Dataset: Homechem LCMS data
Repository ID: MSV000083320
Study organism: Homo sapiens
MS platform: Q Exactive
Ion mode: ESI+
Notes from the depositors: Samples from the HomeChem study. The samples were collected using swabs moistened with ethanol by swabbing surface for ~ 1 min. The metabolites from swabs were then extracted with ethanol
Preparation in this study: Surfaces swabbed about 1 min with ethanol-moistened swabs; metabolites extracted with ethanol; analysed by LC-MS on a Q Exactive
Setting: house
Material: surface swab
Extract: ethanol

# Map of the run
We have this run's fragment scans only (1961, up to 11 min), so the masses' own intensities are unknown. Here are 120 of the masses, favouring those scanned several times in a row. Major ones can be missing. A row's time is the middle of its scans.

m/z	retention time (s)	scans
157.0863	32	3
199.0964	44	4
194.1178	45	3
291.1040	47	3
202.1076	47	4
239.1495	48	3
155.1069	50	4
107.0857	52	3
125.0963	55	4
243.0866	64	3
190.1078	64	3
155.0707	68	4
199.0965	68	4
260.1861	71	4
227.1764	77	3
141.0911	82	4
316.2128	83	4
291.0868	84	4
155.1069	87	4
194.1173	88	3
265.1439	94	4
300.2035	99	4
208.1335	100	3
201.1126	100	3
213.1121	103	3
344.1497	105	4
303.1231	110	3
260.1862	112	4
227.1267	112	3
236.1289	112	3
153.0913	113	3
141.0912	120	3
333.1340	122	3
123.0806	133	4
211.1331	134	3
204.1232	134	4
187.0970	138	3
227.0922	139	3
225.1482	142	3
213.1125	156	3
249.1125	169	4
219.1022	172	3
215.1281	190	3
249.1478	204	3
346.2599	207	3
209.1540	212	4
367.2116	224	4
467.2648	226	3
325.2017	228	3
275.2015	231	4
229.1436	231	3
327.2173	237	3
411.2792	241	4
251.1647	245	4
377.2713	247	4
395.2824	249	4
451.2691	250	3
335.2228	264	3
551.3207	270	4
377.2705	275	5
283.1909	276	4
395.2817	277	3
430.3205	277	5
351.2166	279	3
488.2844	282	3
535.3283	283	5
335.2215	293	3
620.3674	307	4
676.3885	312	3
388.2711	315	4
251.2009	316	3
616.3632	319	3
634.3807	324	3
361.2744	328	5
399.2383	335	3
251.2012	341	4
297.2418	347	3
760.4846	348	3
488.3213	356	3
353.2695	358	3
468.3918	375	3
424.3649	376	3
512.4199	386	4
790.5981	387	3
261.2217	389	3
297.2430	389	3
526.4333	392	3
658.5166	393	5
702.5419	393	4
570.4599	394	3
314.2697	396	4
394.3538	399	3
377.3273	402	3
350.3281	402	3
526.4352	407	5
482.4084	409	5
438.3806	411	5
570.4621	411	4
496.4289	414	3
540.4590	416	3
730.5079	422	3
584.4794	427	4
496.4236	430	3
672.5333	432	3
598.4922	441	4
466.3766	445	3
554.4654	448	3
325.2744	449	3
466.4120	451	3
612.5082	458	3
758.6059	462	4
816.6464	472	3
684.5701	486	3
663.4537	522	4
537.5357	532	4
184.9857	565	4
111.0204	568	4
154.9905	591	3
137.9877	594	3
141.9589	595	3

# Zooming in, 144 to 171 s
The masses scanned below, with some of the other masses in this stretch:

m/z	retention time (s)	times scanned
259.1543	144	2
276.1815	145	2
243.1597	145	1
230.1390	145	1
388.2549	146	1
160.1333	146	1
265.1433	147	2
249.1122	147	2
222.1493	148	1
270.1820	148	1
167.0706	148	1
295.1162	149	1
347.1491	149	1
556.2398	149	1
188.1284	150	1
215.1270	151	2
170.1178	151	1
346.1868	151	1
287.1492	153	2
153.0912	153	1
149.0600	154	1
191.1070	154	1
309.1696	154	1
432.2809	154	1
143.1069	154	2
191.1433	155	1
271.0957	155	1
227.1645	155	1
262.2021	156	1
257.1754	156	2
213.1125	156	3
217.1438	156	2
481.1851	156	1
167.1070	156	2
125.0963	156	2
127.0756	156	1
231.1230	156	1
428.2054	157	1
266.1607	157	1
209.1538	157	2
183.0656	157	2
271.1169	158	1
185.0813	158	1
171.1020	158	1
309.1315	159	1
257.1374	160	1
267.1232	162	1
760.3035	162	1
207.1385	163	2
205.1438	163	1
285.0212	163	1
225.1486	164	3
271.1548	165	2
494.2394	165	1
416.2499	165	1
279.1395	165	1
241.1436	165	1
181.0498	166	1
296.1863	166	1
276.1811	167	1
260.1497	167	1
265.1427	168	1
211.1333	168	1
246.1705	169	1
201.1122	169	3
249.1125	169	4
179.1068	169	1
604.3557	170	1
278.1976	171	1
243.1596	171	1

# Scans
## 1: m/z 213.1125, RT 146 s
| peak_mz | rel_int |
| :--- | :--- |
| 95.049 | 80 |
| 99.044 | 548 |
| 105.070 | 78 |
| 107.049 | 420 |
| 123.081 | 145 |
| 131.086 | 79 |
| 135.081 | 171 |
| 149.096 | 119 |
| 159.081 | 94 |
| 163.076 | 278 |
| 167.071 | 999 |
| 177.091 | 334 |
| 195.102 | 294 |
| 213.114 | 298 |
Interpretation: The ion is C11H17O4+. (p = 1.00).
Annotated peaks:
- m/z 95.049 C6H7O+
- m/z 99.044 C5H7O2+
- m/z 105.070 C8H9+
- m/z 107.049 C7H7O+
- m/z 131.086 C10H11+
- m/z 149.096 C10H13O+ loss of CH2O2 + H2O
- m/z 159.081 C11H11O+ loss of 3 H2O
- m/z 163.076 C10H11O2+
- m/z 167.071 C9H11O3+ loss of C2H6O
- m/z 177.091 C11H13O2+ loss of 2 H2O
- m/z 195.102 C11H15O3+ loss of H2O
- m/z 213.114 precursor

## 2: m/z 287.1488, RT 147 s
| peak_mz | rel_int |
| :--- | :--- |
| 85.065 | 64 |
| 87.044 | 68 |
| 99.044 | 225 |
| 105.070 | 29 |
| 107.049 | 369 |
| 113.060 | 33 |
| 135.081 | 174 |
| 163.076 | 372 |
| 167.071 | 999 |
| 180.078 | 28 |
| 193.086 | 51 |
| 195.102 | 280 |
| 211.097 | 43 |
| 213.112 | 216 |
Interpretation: Tentatively COc1cc(CCCO)cc(OC)c1OC(CO)CO (C14H22O6, [M+H]+). (p = 0.66).
Structure candidates for C14H22O6 [M+H]+, most likely first:
- COc1cc(CCCO)cc(OC)c1OC(CO)CO: 66%
- other: 34%
Annotated peaks:
- m/z 85.065 C5H9O+
- m/z 87.044 C4H7O2+
- m/z 99.044 C5H7O2+
- m/z 107.049 C7H7O+
- m/z 167.071 C9H11O3+
- m/z 193.086 C11H13O3+
- m/z 195.102 C11H15O3+ loss of C3H8O3
- m/z 211.097 C11H15O4+ loss of C3H8O2
- m/z 213.112 C11H17O4+ loss of C3H6O2

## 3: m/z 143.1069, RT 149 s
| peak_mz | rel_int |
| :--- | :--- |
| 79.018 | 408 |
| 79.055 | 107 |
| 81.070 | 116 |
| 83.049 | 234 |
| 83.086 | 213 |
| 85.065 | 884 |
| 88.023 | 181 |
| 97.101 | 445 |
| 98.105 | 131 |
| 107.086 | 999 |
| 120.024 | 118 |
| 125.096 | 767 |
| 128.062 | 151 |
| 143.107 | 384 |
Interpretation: The ion is C8H15O2+. (p = 1.00).
Annotated peaks:
- m/z 79.055 C6H7+
- m/z 81.070 C6H9+ loss of C2H6O2
- m/z 83.049 C5H7O+ loss of C3H8O
- m/z 83.086 C6H11+ loss of C2H4O2
- m/z 85.065 C5H9O+ loss of C3H6O
- m/z 97.101 C7H13+ loss of CH2O2
- m/z 107.086 C8H11+ loss of 2 H2O
- m/z 143.107 precursor

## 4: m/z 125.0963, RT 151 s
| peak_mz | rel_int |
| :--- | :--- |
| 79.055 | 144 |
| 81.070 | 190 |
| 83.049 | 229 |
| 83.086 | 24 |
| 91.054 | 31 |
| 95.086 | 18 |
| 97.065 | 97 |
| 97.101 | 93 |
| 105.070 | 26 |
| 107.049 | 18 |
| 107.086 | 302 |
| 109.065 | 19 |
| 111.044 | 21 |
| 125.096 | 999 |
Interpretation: The ion is C8H13O+. Possibly formed in the source. (p = 1.00).
Annotated peaks:
- m/z 79.055 C6H7+ loss of C2H6O
- m/z 81.070 C6H9+ loss of C2H4O
- m/z 83.049 C5H7O+ loss of C3H6
- m/z 83.086 C6H11+ loss of C2H2O
- m/z 91.054 C7H7+
- m/z 95.086 C7H11+ loss of CH2O
- m/z 97.065 C6H9O+ loss of C2H4
- m/z 97.101 C7H13+ loss of CO
- m/z 107.086 C8H11+ loss of H2O
- m/z 109.065 C7H9O+ loss of CH4

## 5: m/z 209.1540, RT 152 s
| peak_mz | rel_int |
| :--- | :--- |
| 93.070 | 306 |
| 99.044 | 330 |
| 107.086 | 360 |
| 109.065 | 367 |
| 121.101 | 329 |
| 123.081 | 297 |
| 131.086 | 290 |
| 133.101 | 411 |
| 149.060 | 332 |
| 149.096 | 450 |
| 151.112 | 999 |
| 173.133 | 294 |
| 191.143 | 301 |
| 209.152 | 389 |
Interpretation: The ion is C13H21O2+. (p = 1.00).
Annotated peaks:
- m/z 93.070 C7H9+
- m/z 99.044 C5H7O2+
- m/z 107.086 C8H11+
- m/z 109.065 C7H9O+
- m/z 131.086 C10H11+
- m/z 133.101 C10H13+ loss of C3H8O2
- m/z 149.096 C10H13O+ loss of C3H8O
- m/z 151.112 C10H15O+ loss of C3H6O
- m/z 173.133 C13H17+ loss of 2 H2O
- m/z 191.143 C13H19O+ loss of H2O
- m/z 209.152 precursor

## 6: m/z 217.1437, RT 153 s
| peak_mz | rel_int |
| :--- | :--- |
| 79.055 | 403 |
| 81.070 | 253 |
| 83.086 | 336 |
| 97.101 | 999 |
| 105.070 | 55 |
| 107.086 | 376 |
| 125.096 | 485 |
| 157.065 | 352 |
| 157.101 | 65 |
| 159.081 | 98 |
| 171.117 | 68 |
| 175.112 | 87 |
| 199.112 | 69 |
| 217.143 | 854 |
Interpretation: A weak lead: MG 8:0;O, C11H22O5, [M+H-H2O]+. (p = 0.70).
Annotated peaks:
- m/z 79.055 C6H7+
- m/z 81.070 C6H9+
- m/z 83.086 C6H11+
- m/z 97.101 C7H13+
- m/z 105.070 C8H9+
- m/z 107.086 C8H11+
- m/z 217.143 precursor

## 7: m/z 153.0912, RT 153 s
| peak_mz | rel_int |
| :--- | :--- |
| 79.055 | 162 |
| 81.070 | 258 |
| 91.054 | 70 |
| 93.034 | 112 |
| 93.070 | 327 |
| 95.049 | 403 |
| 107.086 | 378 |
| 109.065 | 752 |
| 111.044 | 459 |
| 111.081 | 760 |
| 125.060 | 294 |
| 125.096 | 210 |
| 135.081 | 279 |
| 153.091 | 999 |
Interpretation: The ion is C9H13O2+. Possibly formed in the source. (p = 1.00).
Annotated peaks:
- m/z 79.055 C6H7+ loss of C3H6O2
- m/z 81.070 C6H9+ loss of C3H4O2
- m/z 91.054 C7H7+ loss of C2H6O2
- m/z 93.034 C6H5O+ loss of C3H8O
- m/z 93.070 C7H9+ loss of C2H4O2
- m/z 95.049 C6H7O+ loss of C3H6O
- m/z 107.086 C8H11+ loss of CH2O2
- m/z 109.065 C7H9O+ loss of C2H4O
- m/z 111.044 C6H7O2+ loss of C3H6
- m/z 111.081 C7H11O+ loss of C2H2O
- m/z 125.060 C7H9O2+ loss of C2H4
- m/z 153.091 precursor

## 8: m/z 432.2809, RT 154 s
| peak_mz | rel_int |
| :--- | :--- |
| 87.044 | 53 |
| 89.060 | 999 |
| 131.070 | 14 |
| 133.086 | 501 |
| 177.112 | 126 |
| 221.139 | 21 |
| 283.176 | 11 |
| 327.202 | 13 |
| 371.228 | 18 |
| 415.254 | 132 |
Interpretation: [M+NH4]+ of C18H38O10, probably Nonaethylene glycol, OCCOCCOCCOCCOCCOCCOCCOCCOCCO. (p = 0.88).
Structure candidates for C18H38O10 [M+NH4]+, most likely first:
- Nonaethylene glycol, OCCOCCOCCOCCOCCOCCOCCOCCOCCO: 88%
- other: 12%
Annotated peaks:
- m/z 87.044 C4H7O2+
- m/z 89.060 C4H9O2+ (piece *CCOCCO)
- m/z 133.086 C6H13O3+ (piece *CCOCCOCCO)
- m/z 177.112 C8H17O4+ (piece *CCOCCOCCOCCO)
- m/z 415.254 C18H39O10+ loss of NH3

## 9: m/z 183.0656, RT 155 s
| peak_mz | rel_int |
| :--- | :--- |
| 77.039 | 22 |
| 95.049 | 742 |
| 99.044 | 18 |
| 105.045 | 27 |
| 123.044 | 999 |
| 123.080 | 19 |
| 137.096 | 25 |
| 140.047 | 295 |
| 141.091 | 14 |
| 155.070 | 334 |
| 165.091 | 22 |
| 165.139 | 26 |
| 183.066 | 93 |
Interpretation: [M+H]+ of Syringaldehyde (C9H10O4); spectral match. COc1cc(C=O)cc(OC)c1O.
Annotated peaks:
- m/z 77.039 C6H5+ phenyl
- m/z 95.049 C6H7O+ loss of C3H4O3
- m/z 123.044 C7H7O2+ loss of C2H4O2
- m/z 140.047 C7H8O3+•
- m/z 155.070 C8H11O3+ loss of CO
- m/z 183.066 precursor

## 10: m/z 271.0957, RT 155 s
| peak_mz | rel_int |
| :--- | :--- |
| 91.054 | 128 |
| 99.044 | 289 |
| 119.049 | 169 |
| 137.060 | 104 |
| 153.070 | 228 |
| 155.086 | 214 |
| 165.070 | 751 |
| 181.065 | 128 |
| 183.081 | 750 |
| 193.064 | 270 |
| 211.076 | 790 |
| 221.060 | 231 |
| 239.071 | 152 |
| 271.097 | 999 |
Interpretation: Tentatively COc1cc(C=Cc2ccc(O)c(C=O)c2)ccc1O or a related isomer (C16H14O4, [M+H]+). (p = 0.50).
Structure candidates for C16H14O4 [M+H]+, most likely first:
- COc1cc(C=Cc2ccc(O)c(C=O)c2)ccc1O: 12%
- COc1cc(C=Cc2ccc(O)cc2)cc(C=O)c1O (in silico): 5%
- other: 83%
Annotated peaks:
- m/z 91.054 C7H7+
- m/z 99.044 C5H7O2+
- m/z 119.049 C8H7O+
- m/z 137.060 C8H9O2+
- m/z 153.070 C12H9+
- m/z 155.086 C12H11+
- m/z 165.070 C13H9+
- m/z 181.065 C13H9O+ loss of C3H6O3
- m/z 183.081 C13H11O+ loss of C3H4O3
- m/z 193.064 C14H9O+ loss of C2H6O3
- m/z 211.076 C14H11O2+ loss of C2H4O2
- m/z 221.060 C15H9O2+
- m/z 239.071 C15H11O3+ loss of CH4O
- m/z 271.097 precursor

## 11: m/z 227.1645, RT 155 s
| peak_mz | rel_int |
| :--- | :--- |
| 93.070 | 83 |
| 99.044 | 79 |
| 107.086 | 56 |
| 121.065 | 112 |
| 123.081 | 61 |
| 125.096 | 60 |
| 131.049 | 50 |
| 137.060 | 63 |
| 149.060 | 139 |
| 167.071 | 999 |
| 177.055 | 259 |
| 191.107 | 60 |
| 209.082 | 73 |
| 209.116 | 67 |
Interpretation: The ion is C13H23O3+. This scan alone may not settle the call. Some main peaks are unassigned, so the spectrum may be mixed.

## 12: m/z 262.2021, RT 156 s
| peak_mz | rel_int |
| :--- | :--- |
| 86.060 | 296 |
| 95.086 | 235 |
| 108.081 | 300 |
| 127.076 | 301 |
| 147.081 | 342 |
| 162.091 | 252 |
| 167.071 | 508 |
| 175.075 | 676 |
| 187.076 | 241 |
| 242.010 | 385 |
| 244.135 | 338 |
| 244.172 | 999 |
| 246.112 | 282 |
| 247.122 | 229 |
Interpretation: Ion formula probably C13H28NO4+. This scan alone may not settle the call.

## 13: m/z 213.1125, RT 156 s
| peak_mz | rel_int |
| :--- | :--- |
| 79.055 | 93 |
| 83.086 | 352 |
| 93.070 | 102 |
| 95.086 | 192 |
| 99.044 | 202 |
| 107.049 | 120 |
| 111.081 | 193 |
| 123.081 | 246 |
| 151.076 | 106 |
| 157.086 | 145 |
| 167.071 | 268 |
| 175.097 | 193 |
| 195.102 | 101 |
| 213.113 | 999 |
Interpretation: The ion is C11H17O4+. (p = 1.00).
Annotated peaks:
- m/z 79.055 C6H7+
- m/z 83.086 C6H11+
- m/z 93.070 C7H9+
- m/z 95.086 C7H11+
- m/z 99.044 C5H7O2+
- m/z 107.049 C7H7O+
- m/z 111.081 C7H11O+
- m/z 151.076 C9H11O2+ loss of C2H6O2
- m/z 157.086 C8H13O3+ loss of C3H4O
- m/z 167.071 C9H11O3+ loss of C2H6O
- m/z 175.097 C8H15O4+ loss of C3H2
- m/z 195.102 C11H15O3+ loss of H2O
- m/z 213.113 precursor

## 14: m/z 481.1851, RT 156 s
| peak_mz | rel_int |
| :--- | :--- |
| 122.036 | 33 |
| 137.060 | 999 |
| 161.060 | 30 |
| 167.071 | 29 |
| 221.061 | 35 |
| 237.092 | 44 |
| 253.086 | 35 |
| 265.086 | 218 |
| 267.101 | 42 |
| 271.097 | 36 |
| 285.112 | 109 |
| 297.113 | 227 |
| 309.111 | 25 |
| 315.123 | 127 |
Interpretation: Ion formula probably C27H29O8+. (p = 0.86).
Annotated peaks:
- m/z 137.060 C8H9O2+
- m/z 237.092 C16H13O2+
- m/z 265.086 C17H13O3+
- m/z 267.101 C17H15O3+
- m/z 285.112 C17H17O4+
- m/z 297.113 C18H17O4+
- m/z 315.123 C18H19O5+

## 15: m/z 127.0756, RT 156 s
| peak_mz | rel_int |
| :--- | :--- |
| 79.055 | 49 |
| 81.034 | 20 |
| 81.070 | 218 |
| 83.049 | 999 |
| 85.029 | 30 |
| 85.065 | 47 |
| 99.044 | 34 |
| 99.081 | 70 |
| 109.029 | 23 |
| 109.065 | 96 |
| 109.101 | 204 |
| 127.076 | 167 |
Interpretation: The ion is C7H11O2+. (p = 1.00).
Annotated peaks:
- m/z 79.055 C6H7+ loss of CH4O2
- m/z 81.070 C6H9+ loss of CH2O2
- m/z 83.049 C5H7O+ loss of C2H4O
- m/z 85.065 C5H9O+ loss of C2H2O
- m/z 99.081 C6H11O+ loss of CO
- m/z 109.065 C7H9O+ loss of H2O
- m/z 127.076 precursor

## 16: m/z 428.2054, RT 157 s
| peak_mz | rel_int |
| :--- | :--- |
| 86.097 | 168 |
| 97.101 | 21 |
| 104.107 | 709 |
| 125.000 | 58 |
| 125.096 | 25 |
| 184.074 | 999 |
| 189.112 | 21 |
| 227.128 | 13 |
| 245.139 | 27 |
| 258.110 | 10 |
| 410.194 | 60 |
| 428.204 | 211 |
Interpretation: Likely the lipid LPC 9:1;O2 (C17H34NO9P, [M+H]+). (p = 0.78).
Annotated peaks:
- m/z 86.097 C5H12N+
- m/z 104.107 C5H14NO+
- m/z 125.000 C2H6O4P+
- m/z 184.074 C5H15NO4P+
- m/z 410.194 C17H33NO8P+ loss of H2O
- m/z 428.204 precursor

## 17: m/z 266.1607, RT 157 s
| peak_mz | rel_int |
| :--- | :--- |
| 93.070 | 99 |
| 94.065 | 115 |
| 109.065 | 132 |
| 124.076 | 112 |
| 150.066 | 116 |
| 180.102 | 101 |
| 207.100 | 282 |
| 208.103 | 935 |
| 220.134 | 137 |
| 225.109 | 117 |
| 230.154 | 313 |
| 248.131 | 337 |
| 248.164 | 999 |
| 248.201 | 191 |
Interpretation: The ion is C11H24NO6+. Another ion of the same compound would help confirm this.

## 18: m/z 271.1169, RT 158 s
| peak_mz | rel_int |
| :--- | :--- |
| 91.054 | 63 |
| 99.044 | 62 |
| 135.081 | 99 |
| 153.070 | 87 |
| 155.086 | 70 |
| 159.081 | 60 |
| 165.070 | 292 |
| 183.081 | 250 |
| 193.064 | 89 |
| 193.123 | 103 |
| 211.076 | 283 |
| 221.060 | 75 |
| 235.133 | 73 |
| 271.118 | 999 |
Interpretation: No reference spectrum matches. No formula scored well. Fragments with one fitting formula: 155.086 C12H11+, 99.044 C5H7O2+, 91.054 C7H7+. Possible markers: 91.054 (benzyl or tropylium).

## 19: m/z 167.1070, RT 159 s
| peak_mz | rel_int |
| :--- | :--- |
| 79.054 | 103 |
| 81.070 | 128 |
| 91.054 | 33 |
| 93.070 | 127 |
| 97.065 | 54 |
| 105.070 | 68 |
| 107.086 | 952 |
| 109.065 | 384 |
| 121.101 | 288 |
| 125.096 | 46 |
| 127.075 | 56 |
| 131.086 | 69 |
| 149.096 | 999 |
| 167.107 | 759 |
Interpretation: The ion is C10H15O2+. (p = 1.00).
Annotated peaks:
- m/z 79.054 C6H7+ loss of C4H8O2
- m/z 81.070 C6H9+ loss of C4H6O2
- m/z 93.070 C7H9+ loss of C3H6O2
- m/z 97.065 C6H9O+ loss of C4H6O
- m/z 105.070 C8H9+ loss of C2H6O2
- m/z 107.086 C8H11+ loss of C2H4O2
- m/z 109.065 C7H9O+ loss of C3H6O
- m/z 127.075 C7H11O2+ loss of C3H4
- m/z 131.086 C10H11+ loss of 2 H2O
- m/z 149.096 C10H13O+ loss of H2O
- m/z 167.107 precursor

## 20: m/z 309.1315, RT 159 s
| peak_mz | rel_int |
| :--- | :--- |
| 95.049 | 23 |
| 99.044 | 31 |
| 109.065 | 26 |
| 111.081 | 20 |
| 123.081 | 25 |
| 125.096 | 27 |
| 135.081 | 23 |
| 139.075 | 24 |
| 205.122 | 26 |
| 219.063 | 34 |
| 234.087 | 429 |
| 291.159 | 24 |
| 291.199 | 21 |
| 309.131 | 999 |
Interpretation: Tentatively COc1cc(CCCO)cc(OC)c1OC(CO)CO (C14H22O6, [M+Na]+). (p = 0.52).
Structure candidates for C14H22O6 [M+Na]+, most likely first:
- COc1cc(CCCO)cc(OC)c1OC(CO)CO: 52%
- other: 48%
Annotated peaks:
- m/z 95.049 C6H7O+
- m/z 99.044 C5H7O2+
- m/z 109.065 C7H9O+
- m/z 111.081 C7H11O+
- m/z 139.075 C8H11O2+
- m/z 205.122 C13H17O2+
- m/z 219.063 C10H12NaO4+ loss of C4H10O2
- m/z 234.087 C11H15NaO4+•
- m/z 309.131 precursor

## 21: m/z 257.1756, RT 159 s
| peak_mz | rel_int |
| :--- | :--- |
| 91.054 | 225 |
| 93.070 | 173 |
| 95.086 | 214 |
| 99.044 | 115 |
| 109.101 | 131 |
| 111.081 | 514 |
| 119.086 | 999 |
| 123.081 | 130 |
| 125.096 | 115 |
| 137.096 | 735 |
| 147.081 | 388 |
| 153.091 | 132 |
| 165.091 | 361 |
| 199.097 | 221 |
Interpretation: The ion is C14H25O4+. (p = 0.96).
Annotated peaks:
- m/z 91.054 C7H7+
- m/z 93.070 C7H9+
- m/z 95.086 C7H11+
- m/z 99.044 C5H7O2+
- m/z 109.101 C8H13+
- m/z 111.081 C7H11O+
- m/z 119.086 C9H11+
- m/z 137.096 C9H13O+
- m/z 153.091 C9H13O2+
- m/z 199.097 C10H15O4+ loss of C4H10

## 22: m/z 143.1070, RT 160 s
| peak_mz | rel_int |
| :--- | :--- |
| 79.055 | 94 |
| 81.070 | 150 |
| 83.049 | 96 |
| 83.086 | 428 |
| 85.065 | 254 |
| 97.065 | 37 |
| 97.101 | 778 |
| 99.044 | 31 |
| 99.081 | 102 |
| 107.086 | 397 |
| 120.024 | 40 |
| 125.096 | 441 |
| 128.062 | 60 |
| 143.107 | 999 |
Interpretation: The ion is C8H15O2+. (p = 1.00).
Annotated peaks:
- m/z 79.055 C6H7+
- m/z 81.070 C6H9+ loss of C2H6O2
- m/z 83.049 C5H7O+ loss of C3H8O
- m/z 83.086 C6H11+ loss of C2H4O2
- m/z 85.065 C5H9O+ loss of C3H6O
- m/z 97.065 C6H9O+ loss of C2H6O
- m/z 97.101 C7H13+ loss of CH2O2
- m/z 99.081 C6H11O+ loss of C2H4O
- m/z 107.086 C8H11+ loss of 2 H2O
- m/z 143.107 precursor

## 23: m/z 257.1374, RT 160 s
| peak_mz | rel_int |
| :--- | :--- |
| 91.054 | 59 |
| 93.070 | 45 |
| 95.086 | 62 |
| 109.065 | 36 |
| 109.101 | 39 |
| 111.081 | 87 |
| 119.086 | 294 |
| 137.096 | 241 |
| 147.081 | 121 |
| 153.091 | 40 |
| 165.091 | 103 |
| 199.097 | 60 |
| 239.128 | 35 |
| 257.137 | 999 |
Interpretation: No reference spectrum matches. Ranked ion formulas (unconfirmed): C11H22NaO5+ 0.11. Fragments with one fitting formula: 137.096 C9H13O+, 119.086 C9H11+, 111.081 C7H11O+, 109.101 C8H13+, 95.086 C7H11+, 93.070 C7H9+, 91.054 C7H7+. Possible markers: 91.054 (benzyl or tropylium).

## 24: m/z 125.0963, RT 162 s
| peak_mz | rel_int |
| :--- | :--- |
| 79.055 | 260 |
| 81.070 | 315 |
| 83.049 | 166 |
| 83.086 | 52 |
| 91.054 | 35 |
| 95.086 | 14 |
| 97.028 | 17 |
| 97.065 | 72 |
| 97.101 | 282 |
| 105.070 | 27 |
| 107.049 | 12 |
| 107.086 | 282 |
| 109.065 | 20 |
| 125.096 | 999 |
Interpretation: The ion is C8H13O+. Possibly formed in the source. (p = 1.00).
Annotated peaks:
- m/z 79.055 C6H7+ loss of C2H6O
- m/z 81.070 C6H9+ loss of C2H4O
- m/z 83.049 C5H7O+ loss of C3H6
- m/z 83.086 C6H11+ loss of C2H2O
- m/z 91.054 C7H7+
- m/z 95.086 C7H11+ loss of CH2O
- m/z 97.065 C6H9O+ loss of C2H4
- m/z 97.101 C7H13+ loss of CO
- m/z 107.086 C8H11+ loss of H2O
- m/z 109.065 C7H9O+ loss of CH4

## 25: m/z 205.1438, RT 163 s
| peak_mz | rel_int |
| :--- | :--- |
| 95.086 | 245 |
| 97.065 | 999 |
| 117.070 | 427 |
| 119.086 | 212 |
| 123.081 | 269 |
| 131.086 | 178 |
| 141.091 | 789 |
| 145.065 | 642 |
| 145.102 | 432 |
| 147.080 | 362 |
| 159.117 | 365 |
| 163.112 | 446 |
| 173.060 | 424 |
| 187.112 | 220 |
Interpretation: Ion C10H21O4+, likely [M+H]+ of C10H20O4; structure open.

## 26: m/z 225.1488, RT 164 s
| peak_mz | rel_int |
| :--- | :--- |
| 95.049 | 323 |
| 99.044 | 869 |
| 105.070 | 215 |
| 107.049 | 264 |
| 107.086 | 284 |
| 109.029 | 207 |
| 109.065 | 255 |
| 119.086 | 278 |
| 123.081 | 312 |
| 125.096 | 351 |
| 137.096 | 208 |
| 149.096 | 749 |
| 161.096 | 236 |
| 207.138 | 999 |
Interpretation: Ion C13H21O3+, likely [M+H]+ of C13H20O3; structure open. (p = 0.89).
Annotated peaks:
- m/z 95.049 C6H7O+
- m/z 99.044 C5H7O2+
- m/z 105.070 C8H9+
- m/z 107.049 C7H7O+
- m/z 107.086 C8H11+
- m/z 109.029 C6H5O2+
- m/z 109.065 C7H9O+
- m/z 119.086 C9H11+
- m/z 137.096 C9H13O+ loss of C4H8O2
- m/z 149.096 C10H13O+ loss of C3H8O2
- m/z 161.096 C11H13O+
- m/z 207.138 C13H19O2+ loss of H2O

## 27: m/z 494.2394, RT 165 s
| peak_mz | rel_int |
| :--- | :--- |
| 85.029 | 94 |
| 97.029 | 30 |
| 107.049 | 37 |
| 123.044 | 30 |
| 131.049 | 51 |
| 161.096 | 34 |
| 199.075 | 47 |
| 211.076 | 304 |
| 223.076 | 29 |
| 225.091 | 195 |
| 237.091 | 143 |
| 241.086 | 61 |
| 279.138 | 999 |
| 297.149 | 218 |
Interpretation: Ion C25H36NO9+, likely [M+NH4]+ of C25H32O9; structure open. Some main peaks are unassigned, so the spectrum may be mixed.

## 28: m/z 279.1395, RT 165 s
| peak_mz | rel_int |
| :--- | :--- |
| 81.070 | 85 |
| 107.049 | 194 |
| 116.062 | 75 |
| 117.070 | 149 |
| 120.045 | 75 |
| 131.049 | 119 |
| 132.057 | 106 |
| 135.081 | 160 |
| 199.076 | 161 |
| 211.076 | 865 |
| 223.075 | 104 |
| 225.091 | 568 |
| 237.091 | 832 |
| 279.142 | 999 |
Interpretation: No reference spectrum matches. Ranked ion formulas (unconfirmed): C19H19O2+ 0.81. Under C19H19O2+: fragment formulas: 237.091 C16H13O2+, 225.091 C15H13O2+, 223.075 C15H11O2+, 211.076 C14H11O2+, 199.076 C13H11O2+, 131.049 C9H7O+, 117.070 C9H9+, 107.049 C7H7O+, 81.070 C6H9+. Precursor loses C3H6 to 237.091, C5H8 to 211.076.

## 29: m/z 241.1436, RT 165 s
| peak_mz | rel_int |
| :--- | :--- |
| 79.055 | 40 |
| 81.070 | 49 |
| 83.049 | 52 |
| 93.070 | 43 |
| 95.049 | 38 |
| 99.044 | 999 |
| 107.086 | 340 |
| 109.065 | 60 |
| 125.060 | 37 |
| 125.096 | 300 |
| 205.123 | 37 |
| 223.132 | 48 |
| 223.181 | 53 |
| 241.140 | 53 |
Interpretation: Ion C13H21O4+, likely [M+H]+ of C13H20O4; structure open. (p = 0.86).
Annotated peaks:
- m/z 79.055 C6H7+
- m/z 81.070 C6H9+
- m/z 83.049 C5H7O+
- m/z 93.070 C7H9+
- m/z 99.044 C5H7O2+
- m/z 107.086 C8H11+
- m/z 109.065 C7H9O+
- m/z 223.132 C13H19O3+ loss of H2O

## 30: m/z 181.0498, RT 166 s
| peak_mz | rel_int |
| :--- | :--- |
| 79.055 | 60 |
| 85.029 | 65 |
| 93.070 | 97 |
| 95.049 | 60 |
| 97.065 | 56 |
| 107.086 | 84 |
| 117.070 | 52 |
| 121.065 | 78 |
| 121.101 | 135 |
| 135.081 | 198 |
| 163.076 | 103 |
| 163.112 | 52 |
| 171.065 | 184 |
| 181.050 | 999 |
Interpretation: The ion is C9H9O4+. Possibly formed in the source.

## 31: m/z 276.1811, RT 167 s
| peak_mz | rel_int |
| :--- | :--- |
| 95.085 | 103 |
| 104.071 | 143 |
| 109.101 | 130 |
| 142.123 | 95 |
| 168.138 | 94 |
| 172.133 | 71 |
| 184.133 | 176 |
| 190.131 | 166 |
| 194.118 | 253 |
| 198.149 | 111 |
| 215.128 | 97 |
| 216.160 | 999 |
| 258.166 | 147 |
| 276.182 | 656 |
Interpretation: Ion C13H26NO5+, likely [M+H]+ of C13H25NO5; structure open. (p = 0.84).
Annotated peaks:
- m/z 95.085 C7H11+
- m/z 104.071 C4H10NO2+
- m/z 109.101 C8H13+
- m/z 142.123 C8H16NO+
- m/z 168.138 C10H18NO+
- m/z 172.133 C9H18NO2+
- m/z 184.133 C10H18NO2+ loss of C3H8O3
- m/z 194.118 C11H16NO2+
- m/z 198.149 C11H20NO2+ loss of C2H6O3
- m/z 215.128 C11H19O4+ loss of C2H7NO
- m/z 216.160 C11H22NO3+ loss of C2H4O2
- m/z 276.182 precursor

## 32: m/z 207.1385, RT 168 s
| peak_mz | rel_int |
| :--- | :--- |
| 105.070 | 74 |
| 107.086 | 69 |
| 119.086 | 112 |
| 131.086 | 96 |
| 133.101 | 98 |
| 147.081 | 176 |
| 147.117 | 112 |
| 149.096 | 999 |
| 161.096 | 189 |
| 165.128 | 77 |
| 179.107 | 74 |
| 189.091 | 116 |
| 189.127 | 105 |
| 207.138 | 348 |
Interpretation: Comes out with scan 26, and the two masses fit one molecule, C13H20O3, as [M+H]+ there and [M+H-H2O]+ here. The ion is then C13H19O2+.
Annotated peaks:
- m/z 105.070 C8H9+
- m/z 107.086 C8H11+
- m/z 119.086 C9H11+ loss of C4H8O2
- m/z 131.086 C10H11+ loss of C3H8O2
- m/z 133.101 C10H13+ loss of C3H6O2
- m/z 147.081 C10H11O+ loss of C3H8O
- m/z 147.117 C11H15+ loss of C2H4O2
- m/z 149.096 C10H13O+ loss of C3H6O
- m/z 161.096 C11H13O+ loss of C2H6O
- m/z 165.128 C11H17O+ loss of C2H2O
- m/z 179.107 C11H15O2+ loss of C2H4
- m/z 189.127 C13H17O+ loss of H2O
- m/z 207.138 precursor

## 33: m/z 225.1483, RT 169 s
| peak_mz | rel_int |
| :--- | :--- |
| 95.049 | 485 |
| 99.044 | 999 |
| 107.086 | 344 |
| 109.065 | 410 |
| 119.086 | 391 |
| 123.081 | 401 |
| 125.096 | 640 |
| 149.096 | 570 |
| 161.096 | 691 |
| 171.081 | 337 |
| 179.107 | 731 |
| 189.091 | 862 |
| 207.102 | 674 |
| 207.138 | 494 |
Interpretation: Ion C13H21O3+, likely [M+H]+ of C13H20O3; structure open. (p = 0.89).
Annotated peaks:
- m/z 95.049 C6H7O+
- m/z 99.044 C5H7O2+
- m/z 107.086 C8H11+
- m/z 109.065 C7H9O+
- m/z 119.086 C9H11+
- m/z 149.096 C10H13O+ loss of C3H8O2
- m/z 161.096 C11H13O+
- m/z 179.107 C11H15O2+ loss of C2H6O
- m/z 207.138 C13H19O2+ loss of H2O

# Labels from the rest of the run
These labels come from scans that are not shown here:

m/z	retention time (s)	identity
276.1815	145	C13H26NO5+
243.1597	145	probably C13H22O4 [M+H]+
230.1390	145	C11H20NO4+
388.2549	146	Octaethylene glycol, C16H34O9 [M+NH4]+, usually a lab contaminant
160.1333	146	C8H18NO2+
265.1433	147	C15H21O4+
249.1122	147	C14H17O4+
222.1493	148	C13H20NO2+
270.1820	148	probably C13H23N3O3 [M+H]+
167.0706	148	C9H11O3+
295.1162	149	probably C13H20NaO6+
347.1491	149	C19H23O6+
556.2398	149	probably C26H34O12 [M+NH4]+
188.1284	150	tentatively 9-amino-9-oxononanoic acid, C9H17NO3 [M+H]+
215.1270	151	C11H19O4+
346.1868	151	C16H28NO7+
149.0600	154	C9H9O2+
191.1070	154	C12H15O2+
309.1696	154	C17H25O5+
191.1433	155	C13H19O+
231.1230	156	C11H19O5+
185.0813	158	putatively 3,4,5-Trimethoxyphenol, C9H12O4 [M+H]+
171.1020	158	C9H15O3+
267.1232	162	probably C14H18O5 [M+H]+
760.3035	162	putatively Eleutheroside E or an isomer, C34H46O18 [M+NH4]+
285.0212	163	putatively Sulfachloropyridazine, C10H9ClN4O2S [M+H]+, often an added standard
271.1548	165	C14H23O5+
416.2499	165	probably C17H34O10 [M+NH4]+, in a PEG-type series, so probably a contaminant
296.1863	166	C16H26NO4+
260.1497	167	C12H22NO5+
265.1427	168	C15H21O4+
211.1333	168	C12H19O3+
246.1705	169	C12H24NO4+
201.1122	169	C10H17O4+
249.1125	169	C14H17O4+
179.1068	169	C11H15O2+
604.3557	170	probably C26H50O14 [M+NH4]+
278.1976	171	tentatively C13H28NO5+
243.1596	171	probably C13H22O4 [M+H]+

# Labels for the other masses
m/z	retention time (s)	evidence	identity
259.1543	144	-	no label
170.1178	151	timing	probably [M+H-H2O]+ of the molecule that gives 188.1284 (tentatively 9-amino-9-oxononanoic acid)
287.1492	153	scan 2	tentatively COc1cc(CCCO)cc(OC)c1OC(CO)CO, C14H22O6 [M+H]+
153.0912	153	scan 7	C9H13O2+
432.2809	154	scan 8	likely Nonaethylene glycol, C18H38O10 [M+NH4]+, usually a lab contaminant
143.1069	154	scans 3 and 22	C8H15O2+
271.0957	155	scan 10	tentatively COc1cc(C=Cc2ccc(O)c(C=O)c2)ccc1O or an isomer, C16H14O4 [M+H]+
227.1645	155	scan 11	probably C13H23O3+ (the spectrum may be mixed)
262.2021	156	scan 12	tentatively C13H28NO4+
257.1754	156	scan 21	C14H25O4+
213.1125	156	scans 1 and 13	C11H17O4+
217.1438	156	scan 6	tentatively MG 8:0;O, C11H22O5 [M+H-H2O]+
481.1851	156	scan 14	tentatively C27H29O8+
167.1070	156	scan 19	C10H15O2+
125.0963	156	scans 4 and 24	C8H13O+
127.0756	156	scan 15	C7H11O2+
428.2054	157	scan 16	likely LPC 9:1;O2, C17H34NO9P [M+H]+
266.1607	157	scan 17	probably C11H24NO6+
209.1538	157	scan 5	C13H21O2+
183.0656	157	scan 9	putatively Syringaldehyde, C9H10O4 [M+H]+
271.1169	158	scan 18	no label
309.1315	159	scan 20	tentatively COc1cc(CCCO)cc(OC)c1OC(CO)CO, C14H22O6 [M+Na]+
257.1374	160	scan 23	no label
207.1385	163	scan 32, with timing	probably [M+H-H2O]+ of the molecule that gives 225.1486 (C13H20O3)
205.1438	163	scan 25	probably C10H20O4 [M+H]+
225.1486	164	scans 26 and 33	probably C13H20O3 [M+H]+
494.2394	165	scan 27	probably C25H32O9 [M+NH4]+ (the spectrum may be mixed)
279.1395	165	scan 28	no label
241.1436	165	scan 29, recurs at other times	probably C13H20O4 [M+H]+ (perhaps background, or a peak's tail)
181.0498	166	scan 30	probably C9H9O4+
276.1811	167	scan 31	probably C13H25NO5 [M+H]+

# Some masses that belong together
- At 150 s, 2 masses probably come from one molecule, tentatively 9-amino-9-oxononanoic acid (C9H17NO3): 188.1284 [M+H]+ and 170.1178 [M+H-H2O]+.
- At 164 s, 2 masses probably come from one molecule, C13H20O3: 225.1486 [M+H]+ and 207.1385 [M+H-H2O]+.